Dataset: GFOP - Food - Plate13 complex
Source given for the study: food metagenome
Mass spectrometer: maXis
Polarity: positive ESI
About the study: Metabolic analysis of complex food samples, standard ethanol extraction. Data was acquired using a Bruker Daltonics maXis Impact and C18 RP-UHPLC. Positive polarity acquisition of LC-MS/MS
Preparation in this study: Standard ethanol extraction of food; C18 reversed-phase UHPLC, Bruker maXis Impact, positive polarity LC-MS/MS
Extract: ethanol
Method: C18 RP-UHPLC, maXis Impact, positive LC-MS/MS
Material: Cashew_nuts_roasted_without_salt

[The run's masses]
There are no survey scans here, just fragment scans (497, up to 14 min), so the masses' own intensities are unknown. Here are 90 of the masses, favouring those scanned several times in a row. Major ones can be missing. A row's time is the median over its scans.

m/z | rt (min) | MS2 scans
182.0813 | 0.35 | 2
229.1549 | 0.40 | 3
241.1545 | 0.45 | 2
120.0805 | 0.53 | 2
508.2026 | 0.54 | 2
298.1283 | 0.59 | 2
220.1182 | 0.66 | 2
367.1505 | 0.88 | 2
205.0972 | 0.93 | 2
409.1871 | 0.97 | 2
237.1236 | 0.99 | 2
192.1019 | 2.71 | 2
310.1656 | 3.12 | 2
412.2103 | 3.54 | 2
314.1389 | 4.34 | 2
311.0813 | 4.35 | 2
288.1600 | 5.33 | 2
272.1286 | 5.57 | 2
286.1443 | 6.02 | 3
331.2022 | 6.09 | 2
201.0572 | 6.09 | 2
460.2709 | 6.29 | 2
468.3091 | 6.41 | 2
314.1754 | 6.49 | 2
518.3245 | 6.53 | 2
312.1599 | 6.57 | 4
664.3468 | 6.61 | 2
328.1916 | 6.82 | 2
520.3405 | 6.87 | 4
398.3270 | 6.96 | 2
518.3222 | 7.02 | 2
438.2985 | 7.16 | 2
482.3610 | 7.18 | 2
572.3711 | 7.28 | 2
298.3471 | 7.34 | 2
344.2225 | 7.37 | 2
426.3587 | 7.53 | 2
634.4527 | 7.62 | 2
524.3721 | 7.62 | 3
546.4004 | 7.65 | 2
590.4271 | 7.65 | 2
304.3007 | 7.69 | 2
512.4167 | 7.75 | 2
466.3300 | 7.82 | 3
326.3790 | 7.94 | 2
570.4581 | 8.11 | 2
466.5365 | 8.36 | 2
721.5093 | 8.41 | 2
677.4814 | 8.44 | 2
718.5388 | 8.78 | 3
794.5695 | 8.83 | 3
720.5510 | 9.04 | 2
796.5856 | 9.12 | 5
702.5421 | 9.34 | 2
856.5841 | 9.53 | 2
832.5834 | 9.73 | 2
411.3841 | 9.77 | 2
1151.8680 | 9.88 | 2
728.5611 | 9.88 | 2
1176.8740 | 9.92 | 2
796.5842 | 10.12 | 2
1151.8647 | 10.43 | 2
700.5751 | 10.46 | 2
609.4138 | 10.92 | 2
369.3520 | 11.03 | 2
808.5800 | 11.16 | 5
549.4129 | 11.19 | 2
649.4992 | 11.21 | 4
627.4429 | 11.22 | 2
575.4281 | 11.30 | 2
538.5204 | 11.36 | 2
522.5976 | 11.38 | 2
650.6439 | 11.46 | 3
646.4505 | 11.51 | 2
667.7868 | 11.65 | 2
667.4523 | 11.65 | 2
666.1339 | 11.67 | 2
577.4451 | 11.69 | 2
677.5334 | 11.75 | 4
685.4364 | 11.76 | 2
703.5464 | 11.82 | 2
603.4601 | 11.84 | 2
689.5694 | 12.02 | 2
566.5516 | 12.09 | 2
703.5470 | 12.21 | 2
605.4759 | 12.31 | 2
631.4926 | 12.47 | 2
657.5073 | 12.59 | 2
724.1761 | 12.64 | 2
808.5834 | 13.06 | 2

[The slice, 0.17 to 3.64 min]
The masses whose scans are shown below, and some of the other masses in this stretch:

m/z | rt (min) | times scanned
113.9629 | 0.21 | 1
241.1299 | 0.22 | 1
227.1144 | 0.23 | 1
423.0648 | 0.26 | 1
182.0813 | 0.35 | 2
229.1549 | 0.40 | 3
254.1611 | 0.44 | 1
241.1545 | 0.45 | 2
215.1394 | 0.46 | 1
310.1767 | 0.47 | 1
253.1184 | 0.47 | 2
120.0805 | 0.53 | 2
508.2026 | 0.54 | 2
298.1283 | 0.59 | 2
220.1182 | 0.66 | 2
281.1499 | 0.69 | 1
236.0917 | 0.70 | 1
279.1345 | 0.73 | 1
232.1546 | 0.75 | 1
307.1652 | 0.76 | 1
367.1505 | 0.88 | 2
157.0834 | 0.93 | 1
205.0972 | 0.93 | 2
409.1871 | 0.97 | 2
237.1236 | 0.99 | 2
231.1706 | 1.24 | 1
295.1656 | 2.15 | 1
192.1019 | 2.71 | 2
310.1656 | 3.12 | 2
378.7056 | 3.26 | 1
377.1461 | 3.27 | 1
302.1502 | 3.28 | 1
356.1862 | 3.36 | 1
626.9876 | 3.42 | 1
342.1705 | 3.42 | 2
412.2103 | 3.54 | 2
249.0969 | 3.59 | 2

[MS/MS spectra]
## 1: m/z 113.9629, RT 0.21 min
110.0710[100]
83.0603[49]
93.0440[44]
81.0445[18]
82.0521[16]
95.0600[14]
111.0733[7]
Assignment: No formula scored well. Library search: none.

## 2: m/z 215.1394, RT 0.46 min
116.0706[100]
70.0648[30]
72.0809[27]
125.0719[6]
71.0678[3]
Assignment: [M+H]+ of C10H18N2O3; probably Valylproline, CC(C)C(N)C(=O)N1CCCC1C(=O)O or a near isomer. Estimated probability 0.76. Class: Carboxylic acids and derivatives.
Fragment ions:
m/z 70.0648 C4H8N+
m/z 72.0809 C4H10N+
m/z 116.0706 C5H10NO2+

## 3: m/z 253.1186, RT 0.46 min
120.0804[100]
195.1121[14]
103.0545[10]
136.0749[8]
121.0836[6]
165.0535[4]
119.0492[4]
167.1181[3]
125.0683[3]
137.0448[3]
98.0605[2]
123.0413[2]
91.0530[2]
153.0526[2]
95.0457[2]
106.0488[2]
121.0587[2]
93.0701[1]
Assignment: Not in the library, but it fragments like Ala-phe (CC(N)C(=O)NC(Cc1ccccc1)C(=O)O) offset by +15.9949 = +O. That gives C12H16N2O4 ([M+H]+). Treat the relationship as a lead only.
Fragment ions:
m/z 93.0701 C7H9+
m/z 103.0545 C8H7+
m/z 119.0492 C8H7O+
m/z 120.0804 C8H10N+
m/z 136.0749 C8H10NO+

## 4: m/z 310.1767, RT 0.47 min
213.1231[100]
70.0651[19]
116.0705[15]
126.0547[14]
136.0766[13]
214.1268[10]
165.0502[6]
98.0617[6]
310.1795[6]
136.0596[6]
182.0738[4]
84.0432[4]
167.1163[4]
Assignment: [M+H]+ of C15H23N3O4; probably Pro-Pro-Pro, O=C(O)C1CCCN1C(=O)C1CCCN1C(=O)C1CCCN1 or a near isomer. Estimated probability 0.75.
Fragment ions:
m/z 70.0651 C4H8N+
m/z 116.0705 C5H10NO2+
m/z 126.0547 C6H8NO2+
m/z 136.0596 C4H10NO4+
m/z 213.1231 C10H17N2O3+

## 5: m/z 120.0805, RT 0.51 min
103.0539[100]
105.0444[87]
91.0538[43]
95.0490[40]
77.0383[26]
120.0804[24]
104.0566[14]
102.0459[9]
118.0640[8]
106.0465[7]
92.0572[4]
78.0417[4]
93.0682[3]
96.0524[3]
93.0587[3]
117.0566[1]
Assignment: Composition C8H10N+; not identified further. May be an in-source fragment. Estimated probability 1.00.
Fragment ions:
m/z 77.0383 C6H5+
m/z 91.0538 C7H7+
m/z 103.0539 C8H7+
m/z 120.0804 C8H10N+ precursor

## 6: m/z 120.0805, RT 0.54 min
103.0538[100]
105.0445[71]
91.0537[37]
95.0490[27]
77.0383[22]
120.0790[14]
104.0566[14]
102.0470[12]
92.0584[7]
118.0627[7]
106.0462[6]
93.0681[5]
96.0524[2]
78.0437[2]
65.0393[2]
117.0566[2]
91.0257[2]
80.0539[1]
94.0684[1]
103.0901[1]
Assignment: Composition C8H10N+; not identified further. May be an in-source fragment. Estimated probability 1.00.
Fragment ions:
m/z 77.0383 C6H5+
m/z 91.0537 C7H7+
m/z 102.0470 C8H6+•
m/z 103.0538 C8H7+

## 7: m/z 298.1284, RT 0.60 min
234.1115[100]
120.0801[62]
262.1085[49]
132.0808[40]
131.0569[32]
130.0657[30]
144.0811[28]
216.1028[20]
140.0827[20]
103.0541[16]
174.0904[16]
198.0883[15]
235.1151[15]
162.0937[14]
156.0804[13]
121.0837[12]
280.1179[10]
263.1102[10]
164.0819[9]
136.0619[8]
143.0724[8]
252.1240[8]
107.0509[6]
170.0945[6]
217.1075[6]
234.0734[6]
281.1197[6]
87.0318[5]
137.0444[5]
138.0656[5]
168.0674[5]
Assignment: Likely formula C14H19NO6 ([M+H]+, ion C14H20NO6+). Estimated probability 0.97. Class: Carboxylic acids and derivatives.
Fragment ions:
m/z 103.0541 C8H7+
m/z 120.0801 C8H10N+
m/z 130.0657 C9H8N+
m/z 132.0808 C9H10N+
m/z 137.0444 C4H9O5+
m/z 144.0811 C10H10N+
m/z 156.0804 C11H10N+
m/z 174.0904 C11H12NO+
m/z 198.0883 C10H14O4+•
m/z 234.1115 C13H16NO3+
m/z 280.1179 C14H18NO5+
Ranked candidates for C14H19NO6 [M+H]+:
O=C(O)C(Cc1ccccc1)NCC1(O)OCC(O)C1O: 0.28
O=CC(NC(Cc1ccccc1)C(=O)O)C(O)C(O)CO (in silico): 0.05
O=C(O)C(Cc1ccccc1)N=CC(O)C(O)C(O)CO (in silico): 0.03
none of these: 0.64

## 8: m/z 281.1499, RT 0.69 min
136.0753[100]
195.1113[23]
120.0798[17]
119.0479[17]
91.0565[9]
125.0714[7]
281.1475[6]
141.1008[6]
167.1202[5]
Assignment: Likely formula C14H20N2O4 ([M+H]+, ion C14H21N2O4+). Estimated probability 0.92. Class: Carboxylic acids and derivatives. A better scan would help confirm this.
Fragment ions:
m/z 120.0798 C8H10N+
m/z 125.0714 C6H9N2O+
m/z 136.0753 C8H10NO+
m/z 281.1475 C14H21N2O4+ precursor

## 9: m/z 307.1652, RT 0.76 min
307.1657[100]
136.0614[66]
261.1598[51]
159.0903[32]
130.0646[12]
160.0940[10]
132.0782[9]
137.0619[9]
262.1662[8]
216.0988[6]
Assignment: Losses from the precursor: CH2O2 to 261.1598. By mass alone: 136.0614 C5H6N5+, 130.0646 C9H8N+. No formula scored well. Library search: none.

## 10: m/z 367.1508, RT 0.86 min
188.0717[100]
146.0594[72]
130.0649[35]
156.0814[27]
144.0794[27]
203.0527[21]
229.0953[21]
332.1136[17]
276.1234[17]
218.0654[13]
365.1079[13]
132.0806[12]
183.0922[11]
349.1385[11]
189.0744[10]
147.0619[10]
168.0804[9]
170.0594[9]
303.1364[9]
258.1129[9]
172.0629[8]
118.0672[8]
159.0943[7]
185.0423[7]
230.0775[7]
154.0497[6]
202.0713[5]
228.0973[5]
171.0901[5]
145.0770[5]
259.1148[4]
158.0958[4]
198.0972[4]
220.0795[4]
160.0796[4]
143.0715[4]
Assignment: [M+H]+ of C17H22N2O7, probably 1-beta-D-Glucopyranosyl-L-tryptophan, NC(Cc1cn(C2OC(CO)C(O)C(O)C2O)c2ccccc12)C(=O)O. Estimated probability 0.70. Class: Nucleoside and nucleotide analogues.
Fragment ions:
m/z 130.0649 C9H8N+ indolylmethyl (quinolinium)
m/z 132.0806 C9H10N+
m/z 146.0594 C9H8NO+
m/z 154.0497 C7H8NO3+
m/z 156.0814 C11H10N+
m/z 158.0958 C11H12N+
m/z 168.0804 C12H10N+
m/z 170.0594 C11H8NO+
m/z 183.0922 C12H11N2+
m/z 202.0713 C8H12NO5+
m/z 218.0654 C8H12NO6+
m/z 258.1129 C15H16NO3+
m/z 276.1234 C15H18NO4+
m/z 332.1136 C17H18NO6+
m/z 349.1385 C17H21N2O6+
Ranked candidates for C17H22N2O7 [M+H]+:
1-beta-D-Glucopyranosyl-L-tryptophan, NC(Cc1cn(C2OC(CO)C(O)C(O)C2O)c2ccccc12)C(=O)O: 0.70
Tryptophan 2-C-mannoside, NC(Cc1c(C2OC(CO)C(O)C(O)C2O)[nH]c2ccccc12)C(=O)O: 0.09
none of these: 0.21

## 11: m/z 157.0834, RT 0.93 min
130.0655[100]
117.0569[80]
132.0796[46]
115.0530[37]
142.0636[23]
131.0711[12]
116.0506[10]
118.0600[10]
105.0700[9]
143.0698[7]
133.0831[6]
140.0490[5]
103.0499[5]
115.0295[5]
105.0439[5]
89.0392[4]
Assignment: No formula scored well. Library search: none.

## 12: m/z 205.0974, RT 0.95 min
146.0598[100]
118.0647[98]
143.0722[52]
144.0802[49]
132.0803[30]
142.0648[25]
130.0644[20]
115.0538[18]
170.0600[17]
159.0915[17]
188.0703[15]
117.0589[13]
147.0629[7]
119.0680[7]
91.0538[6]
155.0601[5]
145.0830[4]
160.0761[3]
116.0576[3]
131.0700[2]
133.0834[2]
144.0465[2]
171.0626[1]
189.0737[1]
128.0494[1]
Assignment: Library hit: Tryptophan; C11H12N2O2; [M+H]+; NC(Cc1c[nH]c2ccccc12)C(=O)O.
Fragment ions:
m/z 91.0538 C7H7+
m/z 115.0538 C9H7+
m/z 118.0647 C8H8N+
m/z 130.0644 C9H8N+ indolylmethyl (quinolinium)
m/z 132.0803 C9H10N+
m/z 142.0648 C10H8N+
m/z 143.0722 C10H9N+•
m/z 144.0802 C10H10N+
m/z 146.0598 C9H8NO+
m/z 159.0915 C10H11N2+ tryptophan immonium
m/z 170.0600 C11H8NO+
m/z 188.0703 C11H10NO2+

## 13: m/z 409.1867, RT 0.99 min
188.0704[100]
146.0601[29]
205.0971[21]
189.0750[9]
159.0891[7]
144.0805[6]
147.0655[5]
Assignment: Appears at about the same time as scan 12, and the two masses fit one molecule, C11H12N2O2, as [M+H]+ there and [2M+H]+ here. So this ion is probably C22H25N4O4+.
Fragment ions:
m/z 144.0805 C10H10N+
m/z 146.0601 C9H8NO+
m/z 188.0704 C11H10NO2+
m/z 205.0971 C11H13N2O2+

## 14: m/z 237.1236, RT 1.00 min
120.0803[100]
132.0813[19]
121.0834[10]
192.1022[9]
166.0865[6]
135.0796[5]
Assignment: Likely formula C12H16N2O3 ([M+H]+, ion C12H17N2O3+). Estimated probability 0.95. Class: Carboxylic acids and derivatives.
Fragment ions:
m/z 120.0803 C8H10N+
m/z 132.0813 C9H10N+
m/z 135.0796 C9H11O+
m/z 166.0865 C9H12NO2+
m/z 192.1022 C11H14NO2+

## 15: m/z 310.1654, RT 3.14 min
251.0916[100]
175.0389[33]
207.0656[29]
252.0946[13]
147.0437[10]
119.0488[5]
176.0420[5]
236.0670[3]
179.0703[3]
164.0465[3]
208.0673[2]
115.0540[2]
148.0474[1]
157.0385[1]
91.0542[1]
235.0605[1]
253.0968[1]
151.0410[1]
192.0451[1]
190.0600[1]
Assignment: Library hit: Sinapine; C16H24NO5; [M]+; COc1cc(C=CC(=O)OCC[N+](C)(C)C)cc(OC)c1O.
Fragment ions:
m/z 119.0488 C8H7O+
m/z 147.0437 C9H7O2+ coumaroyl acylium
m/z 179.0703 C10H11O3+
m/z 207.0656 C11H11O4+
m/z 251.0916 C13H15O5+

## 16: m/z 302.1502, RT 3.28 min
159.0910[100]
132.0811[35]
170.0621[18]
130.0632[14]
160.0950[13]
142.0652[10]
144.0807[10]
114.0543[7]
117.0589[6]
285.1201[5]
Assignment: [M+H]+ of C16H19N3O3; probably trp-pro, NC(Cc1c[nH]c2ccccc12)C(=O)N1CCCC1C(=O)O or a near isomer. Estimated probability 0.85.
Fragment ions:
m/z 114.0543 C5H8NO2+
m/z 132.0811 C9H10N+
m/z 142.0652 C10H8N+
m/z 144.0807 C10H10N+
m/z 159.0910 C10H11N2+

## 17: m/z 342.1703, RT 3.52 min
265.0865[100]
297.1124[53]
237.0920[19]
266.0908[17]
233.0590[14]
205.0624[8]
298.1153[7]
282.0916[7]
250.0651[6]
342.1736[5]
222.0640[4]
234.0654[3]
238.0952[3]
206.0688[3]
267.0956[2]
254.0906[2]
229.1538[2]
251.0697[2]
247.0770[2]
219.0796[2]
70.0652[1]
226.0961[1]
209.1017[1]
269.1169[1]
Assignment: Composition C20H24NO4+; not identified further. Estimated probability 0.98. Class: Aporphines. A better scan would help confirm this.
Fragment ions:
m/z 265.0865 C17H13O3+
m/z 297.1124 C18H17O4+
m/z 342.1736 C20H24NO4+ precursor

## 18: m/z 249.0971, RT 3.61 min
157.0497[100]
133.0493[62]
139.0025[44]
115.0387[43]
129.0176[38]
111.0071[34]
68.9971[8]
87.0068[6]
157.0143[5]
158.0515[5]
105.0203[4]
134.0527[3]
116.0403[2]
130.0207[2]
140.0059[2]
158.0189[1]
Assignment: Likely formula C10H16O7 ([M+H]+, ion C10H17O7+). Estimated probability 1.00. Class: Carboxylic acids and derivatives.
Fragment ions:
m/z 68.9971 C3HO2+
m/z 87.0068 C3H3O3+
m/z 111.0071 C5H3O3+
m/z 115.0387 C5H7O3+
m/z 129.0176 C5H5O4+
m/z 133.0493 C5H9O4+
m/z 157.0497 C7H9O4+
Ranked candidates for C10H16O7 [M+H]+:
5-ethoxy-3-ethoxycarbonyl-3-hydroxy-5-oxopentanoic acid, CCOC(=O)CC(O)(CC(=O)O)C(=O)OCC: 0.18
CCOC(=O)CC(O)(CC(=O)OCC)C(=O)O: 0.12
2-ethoxy-2-(2-ethoxy-2-oxoethyl)butanedioic acid, CCOC(=O)CC(CC(=O)O)(OCC)C(=O)O: 0.03
none of these: 0.67

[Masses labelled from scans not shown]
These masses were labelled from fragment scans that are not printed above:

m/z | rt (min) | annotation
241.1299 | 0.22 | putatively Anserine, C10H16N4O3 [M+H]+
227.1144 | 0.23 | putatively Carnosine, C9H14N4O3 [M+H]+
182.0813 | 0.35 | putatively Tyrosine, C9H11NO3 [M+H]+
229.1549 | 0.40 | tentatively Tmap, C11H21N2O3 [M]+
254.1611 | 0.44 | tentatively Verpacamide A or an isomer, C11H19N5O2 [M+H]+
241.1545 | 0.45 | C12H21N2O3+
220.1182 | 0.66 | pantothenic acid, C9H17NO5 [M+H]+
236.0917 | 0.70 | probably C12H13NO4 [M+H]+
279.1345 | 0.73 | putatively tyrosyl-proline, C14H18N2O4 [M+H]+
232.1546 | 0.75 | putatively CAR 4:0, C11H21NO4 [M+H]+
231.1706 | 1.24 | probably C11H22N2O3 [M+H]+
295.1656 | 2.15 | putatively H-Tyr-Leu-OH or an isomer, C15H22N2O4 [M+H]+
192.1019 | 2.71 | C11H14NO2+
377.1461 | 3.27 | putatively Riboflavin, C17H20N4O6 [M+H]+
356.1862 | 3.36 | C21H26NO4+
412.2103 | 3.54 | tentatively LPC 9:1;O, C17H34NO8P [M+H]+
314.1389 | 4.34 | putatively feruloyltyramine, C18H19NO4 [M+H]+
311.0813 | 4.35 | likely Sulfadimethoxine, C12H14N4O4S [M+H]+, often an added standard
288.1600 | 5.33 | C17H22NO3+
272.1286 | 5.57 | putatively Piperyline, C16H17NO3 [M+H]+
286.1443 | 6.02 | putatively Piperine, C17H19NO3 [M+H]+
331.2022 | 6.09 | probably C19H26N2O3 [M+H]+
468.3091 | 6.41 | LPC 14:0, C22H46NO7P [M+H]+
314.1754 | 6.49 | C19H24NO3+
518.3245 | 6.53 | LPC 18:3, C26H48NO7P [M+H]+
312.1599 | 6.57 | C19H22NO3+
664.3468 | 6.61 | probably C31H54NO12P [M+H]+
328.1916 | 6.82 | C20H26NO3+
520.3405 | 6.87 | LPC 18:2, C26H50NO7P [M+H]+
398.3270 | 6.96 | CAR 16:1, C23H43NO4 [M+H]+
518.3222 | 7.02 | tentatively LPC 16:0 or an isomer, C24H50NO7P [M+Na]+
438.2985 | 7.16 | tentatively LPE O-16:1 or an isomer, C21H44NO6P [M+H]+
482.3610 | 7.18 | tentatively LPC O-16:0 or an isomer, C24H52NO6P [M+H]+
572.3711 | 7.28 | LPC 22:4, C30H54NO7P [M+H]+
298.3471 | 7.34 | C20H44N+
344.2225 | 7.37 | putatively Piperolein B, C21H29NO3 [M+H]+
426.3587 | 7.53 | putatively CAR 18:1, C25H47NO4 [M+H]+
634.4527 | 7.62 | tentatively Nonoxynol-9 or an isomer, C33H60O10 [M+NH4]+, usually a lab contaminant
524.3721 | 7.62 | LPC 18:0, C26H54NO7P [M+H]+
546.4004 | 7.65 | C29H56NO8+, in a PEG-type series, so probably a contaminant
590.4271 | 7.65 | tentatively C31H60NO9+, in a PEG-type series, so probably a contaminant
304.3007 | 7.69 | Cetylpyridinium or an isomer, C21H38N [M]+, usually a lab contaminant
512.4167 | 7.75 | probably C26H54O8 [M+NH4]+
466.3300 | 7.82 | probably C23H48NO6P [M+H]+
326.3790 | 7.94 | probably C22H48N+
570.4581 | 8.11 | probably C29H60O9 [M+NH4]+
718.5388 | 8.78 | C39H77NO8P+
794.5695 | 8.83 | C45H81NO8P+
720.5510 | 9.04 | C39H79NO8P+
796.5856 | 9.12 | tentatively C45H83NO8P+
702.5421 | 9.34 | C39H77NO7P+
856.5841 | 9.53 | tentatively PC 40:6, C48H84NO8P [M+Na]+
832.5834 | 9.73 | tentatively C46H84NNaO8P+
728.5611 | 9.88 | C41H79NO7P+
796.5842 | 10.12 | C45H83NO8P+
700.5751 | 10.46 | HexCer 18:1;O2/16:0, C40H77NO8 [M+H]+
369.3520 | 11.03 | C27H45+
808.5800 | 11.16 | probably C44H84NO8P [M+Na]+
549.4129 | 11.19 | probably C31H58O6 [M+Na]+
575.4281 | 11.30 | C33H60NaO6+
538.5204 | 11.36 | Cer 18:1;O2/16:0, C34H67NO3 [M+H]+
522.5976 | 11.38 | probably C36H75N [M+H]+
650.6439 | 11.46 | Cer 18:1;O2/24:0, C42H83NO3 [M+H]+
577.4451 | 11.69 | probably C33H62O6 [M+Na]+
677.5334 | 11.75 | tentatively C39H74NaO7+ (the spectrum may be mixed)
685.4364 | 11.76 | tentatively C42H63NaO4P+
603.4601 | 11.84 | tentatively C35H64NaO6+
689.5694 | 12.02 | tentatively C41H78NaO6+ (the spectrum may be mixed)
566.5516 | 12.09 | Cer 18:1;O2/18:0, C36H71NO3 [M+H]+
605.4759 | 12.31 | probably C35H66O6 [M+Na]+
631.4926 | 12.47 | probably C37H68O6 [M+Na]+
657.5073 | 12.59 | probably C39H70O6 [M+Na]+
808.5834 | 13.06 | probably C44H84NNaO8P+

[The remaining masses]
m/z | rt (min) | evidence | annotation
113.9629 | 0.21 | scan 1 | unassigned
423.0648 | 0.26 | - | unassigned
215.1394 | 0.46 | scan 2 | likely Valylproline or an isomer, C10H18N2O3 [M+H]+
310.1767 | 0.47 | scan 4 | likely Pro-Pro-Pro or an isomer, C15H23N3O4 [M+H]+
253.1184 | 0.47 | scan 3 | probably C12H16N2O4 [M+H]+
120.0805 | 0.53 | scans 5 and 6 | C8H10N+
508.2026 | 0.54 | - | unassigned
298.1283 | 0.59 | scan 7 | probably C14H19NO6 [M+H]+
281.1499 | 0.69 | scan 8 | probably C14H20N2O4 [M+H]+
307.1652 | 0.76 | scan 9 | unassigned
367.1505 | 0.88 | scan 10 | likely 1-beta-D-Glucopyranosyl-L-tryptophan, C17H22N2O7 [M+H]+
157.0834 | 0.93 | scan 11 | unassigned
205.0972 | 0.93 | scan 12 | putatively Tryptophan, C11H12N2O2 [M+H]+
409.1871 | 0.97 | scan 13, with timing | probably [2M+H]+ of the molecule that gives 205.0972 (putatively Tryptophan)
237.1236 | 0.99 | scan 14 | probably C12H16N2O3 [M+H]+
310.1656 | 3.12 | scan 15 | putatively Sinapine, C16H24NO5 [M]+
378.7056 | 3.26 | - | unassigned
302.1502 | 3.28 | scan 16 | likely trp-pro or an isomer, C16H19N3O3 [M+H]+
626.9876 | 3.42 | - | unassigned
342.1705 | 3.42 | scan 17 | probably C20H24NO4+
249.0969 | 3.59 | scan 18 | probably C10H16O7 [M+H]+
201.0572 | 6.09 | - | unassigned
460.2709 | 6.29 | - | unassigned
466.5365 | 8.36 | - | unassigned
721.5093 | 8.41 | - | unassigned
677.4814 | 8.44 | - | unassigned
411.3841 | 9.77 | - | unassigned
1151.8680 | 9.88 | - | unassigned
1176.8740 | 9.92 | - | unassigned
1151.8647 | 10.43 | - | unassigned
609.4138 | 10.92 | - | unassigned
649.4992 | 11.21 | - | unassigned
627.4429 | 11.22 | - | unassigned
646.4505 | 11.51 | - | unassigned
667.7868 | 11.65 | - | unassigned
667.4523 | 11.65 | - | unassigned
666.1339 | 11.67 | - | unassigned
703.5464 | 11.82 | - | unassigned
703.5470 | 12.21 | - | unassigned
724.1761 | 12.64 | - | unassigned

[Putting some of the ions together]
- At 0.93 min, 2 masses probably come from one molecule, putatively Tryptophan (C11H12N2O2): 205.0972 [M+H]+ and 409.1871 [2M+H]+.